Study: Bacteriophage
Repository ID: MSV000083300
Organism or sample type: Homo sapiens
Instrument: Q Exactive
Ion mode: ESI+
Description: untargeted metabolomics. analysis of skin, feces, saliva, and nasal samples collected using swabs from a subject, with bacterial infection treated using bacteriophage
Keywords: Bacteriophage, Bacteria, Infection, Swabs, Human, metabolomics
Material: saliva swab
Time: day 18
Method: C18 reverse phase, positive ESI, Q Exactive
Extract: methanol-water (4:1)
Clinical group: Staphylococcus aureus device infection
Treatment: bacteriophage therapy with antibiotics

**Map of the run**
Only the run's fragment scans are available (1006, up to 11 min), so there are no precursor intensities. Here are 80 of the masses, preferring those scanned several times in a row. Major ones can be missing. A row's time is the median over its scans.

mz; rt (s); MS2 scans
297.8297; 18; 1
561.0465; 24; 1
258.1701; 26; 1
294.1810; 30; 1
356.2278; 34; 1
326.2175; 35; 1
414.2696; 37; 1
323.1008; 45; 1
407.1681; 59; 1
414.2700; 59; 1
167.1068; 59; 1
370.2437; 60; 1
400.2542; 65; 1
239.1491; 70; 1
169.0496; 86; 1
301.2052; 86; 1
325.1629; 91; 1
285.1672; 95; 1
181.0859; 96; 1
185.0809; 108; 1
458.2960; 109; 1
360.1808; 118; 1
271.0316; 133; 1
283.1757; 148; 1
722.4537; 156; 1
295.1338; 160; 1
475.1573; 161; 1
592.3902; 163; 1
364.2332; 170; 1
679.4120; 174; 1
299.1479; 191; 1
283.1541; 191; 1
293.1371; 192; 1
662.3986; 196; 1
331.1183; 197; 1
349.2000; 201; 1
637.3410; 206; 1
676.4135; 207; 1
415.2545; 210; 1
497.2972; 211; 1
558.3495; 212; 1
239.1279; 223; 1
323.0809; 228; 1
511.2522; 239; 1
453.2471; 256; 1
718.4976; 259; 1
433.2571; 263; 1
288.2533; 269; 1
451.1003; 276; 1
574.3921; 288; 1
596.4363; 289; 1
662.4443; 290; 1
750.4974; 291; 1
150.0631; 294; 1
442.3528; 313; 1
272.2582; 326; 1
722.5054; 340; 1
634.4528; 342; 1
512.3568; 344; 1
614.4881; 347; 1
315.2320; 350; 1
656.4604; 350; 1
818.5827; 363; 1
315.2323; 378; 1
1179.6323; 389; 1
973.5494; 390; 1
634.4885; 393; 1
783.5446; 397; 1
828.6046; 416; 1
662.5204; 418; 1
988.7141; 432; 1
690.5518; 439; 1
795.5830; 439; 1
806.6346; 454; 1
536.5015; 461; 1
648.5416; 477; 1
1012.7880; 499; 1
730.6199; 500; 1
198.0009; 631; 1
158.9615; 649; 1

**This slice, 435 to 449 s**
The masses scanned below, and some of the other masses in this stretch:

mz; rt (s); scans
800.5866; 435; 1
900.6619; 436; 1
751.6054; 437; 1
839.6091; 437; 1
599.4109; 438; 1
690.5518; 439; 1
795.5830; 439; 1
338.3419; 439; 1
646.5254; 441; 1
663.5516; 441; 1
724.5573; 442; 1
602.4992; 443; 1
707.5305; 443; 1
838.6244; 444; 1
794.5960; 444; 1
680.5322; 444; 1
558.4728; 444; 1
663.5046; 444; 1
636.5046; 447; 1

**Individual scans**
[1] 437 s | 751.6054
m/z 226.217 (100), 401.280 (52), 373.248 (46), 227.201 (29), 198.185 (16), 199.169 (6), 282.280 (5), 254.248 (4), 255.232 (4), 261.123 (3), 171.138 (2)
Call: A weak lead: HexCer 34:0;O4, C40H79NO10, [M+NH4]+.
Peak formulas, by exact mass:
  m/z 198.185 C12H24NO+
  m/z 199.169 C12H23O2+
  m/z 226.217 C14H28NO+
  m/z 227.201 C14H27O2+
  m/z 254.248 C16H32NO+
  m/z 282.280 C18H36NO+
  m/z 373.248 C22H33N2O3+
  m/z 401.280 C24H37N2O3+

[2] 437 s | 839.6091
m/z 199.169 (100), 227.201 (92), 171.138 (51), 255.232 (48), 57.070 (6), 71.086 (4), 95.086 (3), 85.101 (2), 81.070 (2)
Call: Likely CCCCCCCCCCCC(=O)OCCOCCOCCOCCOCCOCCOCCOCCOCCOCCOCCOC(=O)CCCCCCCCC or a close isomer (C44H86O14, [M+H]+).
Peak formulas, by exact mass:
  m/z 57.070 C4H9+
  m/z 71.086 C5H11+
  m/z 171.138 C10H19O2+
  m/z 199.169 C12H23O2+
  m/z 227.201 C14H27O2+
  m/z 255.232 C16H31O2+

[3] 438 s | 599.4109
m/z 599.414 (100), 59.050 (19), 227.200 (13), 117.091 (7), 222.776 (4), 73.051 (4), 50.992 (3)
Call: Small ions: 117.091 C6H13O2+, 59.050 C3H7O+.

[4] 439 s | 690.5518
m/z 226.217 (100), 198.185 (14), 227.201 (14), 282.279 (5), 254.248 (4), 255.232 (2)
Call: Best ion formula, uncertain: C38H76NO9+.
Peak formulas, by exact mass:
  m/z 198.185 C12H24NO+
  m/z 226.217 C14H28NO+
  m/z 227.201 C14H27O2+
  m/z 282.279 C18H36NO+

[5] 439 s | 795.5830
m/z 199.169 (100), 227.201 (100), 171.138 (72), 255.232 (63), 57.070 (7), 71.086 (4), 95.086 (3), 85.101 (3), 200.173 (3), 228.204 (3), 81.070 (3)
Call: [M+H]+ of C42H82O13; a weak lead is CCCCCCCCCCCC(=O)OCCOCCOCCOCCOCCOCCOCCOCCOCCOCCOC(=O)CCCCCCCCC or something close to it.
Peak formulas, by exact mass:
  m/z 57.070 C4H9+
  m/z 171.138 C10H19O2+
  m/z 199.169 C12H23O2+
  m/z 227.201 C14H27O2+
  m/z 255.232 C16H31O2+

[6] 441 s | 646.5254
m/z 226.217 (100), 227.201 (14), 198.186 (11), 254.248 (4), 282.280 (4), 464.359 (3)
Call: Precursor ion composition C36H72NO8+; no structure assigned.
Peak formulas, by exact mass:
  m/z 198.186 C12H24NO+
  m/z 226.217 C14H28NO+
  m/z 227.201 C14H27O2+

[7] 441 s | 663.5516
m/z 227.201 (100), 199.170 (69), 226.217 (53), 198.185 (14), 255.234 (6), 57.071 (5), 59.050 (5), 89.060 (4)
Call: Tentative formulas, best first: C36H75N2O8+, score 0.55. Assuming C36H75N2O8+: assigned ions: 227.201 C14H27O2+, 226.217 C14H28NO+, 199.170 C12H23O2+, 198.185 C12H24NO+, 59.050 C3H7O+, 57.071 C4H9+.

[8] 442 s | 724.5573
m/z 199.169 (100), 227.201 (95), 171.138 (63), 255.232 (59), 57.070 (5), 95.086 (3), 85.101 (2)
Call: Ion C38H78NO11+, likely [M+NH4]+ of C38H74O11; structure open. Likely class: Glycerolipids.
Ranked candidates for C38H74O11 [M+NH4]+:
  CCCCCCCCCCCCCC(=O)OCCOCCOCCOCCOCCOCCOCCOCCOC(=O)CCCCCCC (in silico) 0.18
  CCCCCCCCCCCC(=O)OCCOCCOCCOCCOCCOCCOCCOCCOC(=O)CCCCCCCCC 0.04
  other 0.78
Peak formulas, by exact mass:
  m/z 57.070 C4H9+
  m/z 171.138 C10H19O2+
  m/z 199.169 C12H23O2+
  m/z 227.201 C14H27O2+
  m/z 255.232 C16H31O2+

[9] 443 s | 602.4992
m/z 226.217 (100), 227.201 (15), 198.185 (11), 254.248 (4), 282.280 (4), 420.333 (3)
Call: The ion is C34H68NO7+. Likely class: Fatty Acyls.
Peak formulas, by exact mass:
  m/z 198.185 C12H24NO+
  m/z 226.217 C14H28NO+
  m/z 227.201 C14H27O2+
  m/z 254.248 C16H32NO+

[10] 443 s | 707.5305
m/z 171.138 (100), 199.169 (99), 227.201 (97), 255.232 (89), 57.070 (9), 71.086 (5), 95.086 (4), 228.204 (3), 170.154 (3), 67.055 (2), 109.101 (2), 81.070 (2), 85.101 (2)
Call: Appears at about the same time as scan 8, and the two masses fit one molecule, C38H74O11, as [M+NH4]+ there and [M+H]+ here. The ion is then C38H75O11+.
Ranked candidates for C38H74O11 [M+H]+:
  CCCCCCCCCCCCCC(=O)OCCOCCOCCOCCOCCOCCOCCOCCOC(=O)CCCCCCC (in silico) 0.14
  other 0.86
Peak formulas, by exact mass:
  m/z 57.070 C4H9+
  m/z 71.086 C5H11+
  m/z 171.138 C10H19O2+
  m/z 199.169 C12H23O2+
  m/z 227.201 C14H27O2+
  m/z 255.232 C16H31O2+

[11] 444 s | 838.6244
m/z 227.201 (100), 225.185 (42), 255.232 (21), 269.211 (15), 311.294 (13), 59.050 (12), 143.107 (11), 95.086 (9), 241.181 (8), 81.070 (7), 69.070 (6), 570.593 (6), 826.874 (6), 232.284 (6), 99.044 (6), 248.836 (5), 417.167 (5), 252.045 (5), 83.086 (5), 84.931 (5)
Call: Small ions: 143.107 C8H15O2+, 99.044 C5H7O2+, 95.086 C7H11+, 81.070 C6H9+, 69.070 C5H9+.

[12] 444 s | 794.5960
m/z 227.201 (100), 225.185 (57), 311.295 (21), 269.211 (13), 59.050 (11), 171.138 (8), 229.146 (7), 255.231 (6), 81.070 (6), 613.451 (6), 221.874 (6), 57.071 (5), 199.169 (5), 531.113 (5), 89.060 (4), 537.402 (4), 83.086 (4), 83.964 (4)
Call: Small ions: 171.138 C10H19O2+, 81.070 C6H9+, 59.050 C3H7O+.

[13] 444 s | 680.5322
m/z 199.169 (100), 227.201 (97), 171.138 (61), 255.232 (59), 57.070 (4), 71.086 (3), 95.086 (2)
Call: Ion C36H74NO10+, likely [M+NH4]+ of C36H70O10; structure open. Likely class: Fatty Acyls.
Ranked candidates for C36H70O10 [M+NH4]+:
  CCCCCCCCCCCC(=O)OCCOCCOCCOCCOCCOCCOCCOC(=O)CCCCCCCCC 0.50
  CCCCCCCCCCCCCC(=O)OCCOCCOCCOCCOCCOCCOCCOC(=O)CCCCCCC (in silico) 0.06
  other 0.44
Peak formulas, by exact mass:
  m/z 57.070 C4H9+
  m/z 171.138 C10H19O2+
  m/z 199.169 C12H23O2+
  m/z 227.201 C14H27O2+
  m/z 255.232 C16H31O2+

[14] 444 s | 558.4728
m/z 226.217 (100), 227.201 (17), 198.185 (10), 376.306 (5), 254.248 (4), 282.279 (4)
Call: The ion is C32H64NO6+.
Peak formulas, by exact mass:
  m/z 198.185 C12H24NO+
  m/z 226.217 C14H28NO+
  m/z 227.201 C14H27O2+
  m/z 376.306 C20H42NO5+

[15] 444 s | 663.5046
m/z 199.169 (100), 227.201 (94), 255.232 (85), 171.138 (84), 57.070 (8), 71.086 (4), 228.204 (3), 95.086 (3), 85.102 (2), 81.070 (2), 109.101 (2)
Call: Appears at about the same time as scan 13, and the two masses fit one molecule, C36H70O10, as [M+NH4]+ there and [M+H]+ here. That would make the ion C36H71O10+.
Peak formulas, by exact mass:
  m/z 57.070 C4H9+
  m/z 171.138 C10H19O2+
  m/z 199.169 C12H23O2+
  m/z 227.201 C14H27O2+
  m/z 255.232 C16H31O2+

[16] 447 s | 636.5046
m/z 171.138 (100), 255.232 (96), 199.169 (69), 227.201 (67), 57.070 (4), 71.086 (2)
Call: Ion C34H70NO9+, likely [M+NH4]+ of C34H66O9; structure open.
Ranked candidates for C34H66O9 [M+NH4]+:
  CCCCCCCCCCCCCC(=O)OCCOCCOCCOCCOCCOCCOC(=O)CCCCCCC (in silico) 0.20
  CCCCCCCCCCCC(=O)OCCOCCOCCOCCOCCOCCOC(=O)CCCCCCCCC 0.03
  other 0.77
Peak formulas, by exact mass:
  m/z 57.070 C4H9+
  m/z 171.138 C10H19O2+
  m/z 199.169 C12H23O2+
  m/z 227.201 C14H27O2+
  m/z 255.232 C16H31O2+

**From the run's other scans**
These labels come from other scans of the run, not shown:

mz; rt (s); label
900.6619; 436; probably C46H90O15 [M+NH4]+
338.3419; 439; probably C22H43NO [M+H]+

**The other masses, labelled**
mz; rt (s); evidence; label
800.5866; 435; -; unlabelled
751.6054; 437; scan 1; tentatively HexCer 34:0;O4, C40H79NO10 [M+NH4]+
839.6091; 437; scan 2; likely CCCCCCCCCCCC(=O)OCCOCCOCCOCCOCCOCCOCCOCCOCCOCCOCCOC(=O)CCCCCCCCC or an isomer, C44H86O14 [M+H]+, usually a lab contaminant
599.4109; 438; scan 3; unlabelled
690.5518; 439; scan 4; tentatively C38H76NO9+
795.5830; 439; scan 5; tentatively CCCCCCCCCCCC(=O)OCCOCCOCCOCCOCCOCCOCCOCCOCCOCCOC(=O)CCCCCCCCC or an isomer, C42H82O13 [M+H]+, usually a lab contaminant
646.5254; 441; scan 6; C36H72NO8+
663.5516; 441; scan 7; unlabelled
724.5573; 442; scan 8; probably C38H74O11 [M+NH4]+
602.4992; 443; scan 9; C34H68NO7+
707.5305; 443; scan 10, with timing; probably [M+H]+ of the molecule that gives 724.5573 (C38H74O11)
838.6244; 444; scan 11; unlabelled
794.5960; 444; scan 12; unlabelled
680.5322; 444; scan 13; probably C36H70O10 [M+NH4]+
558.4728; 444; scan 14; C32H64NO6+
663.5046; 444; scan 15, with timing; probably [M+H]+ of the molecule that gives 680.5322 (C36H70O10)
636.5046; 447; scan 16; probably C34H66O9 [M+NH4]+

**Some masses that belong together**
- At 442 s, 2 masses probably come from one molecule, C38H74O11: 724.5573 [M+NH4]+ and 707.5305 [M+H]+.
- At 444 s, 2 masses probably come from one molecule, C36H70O10: 680.5322 [M+NH4]+ and 663.5046 [M+H]+.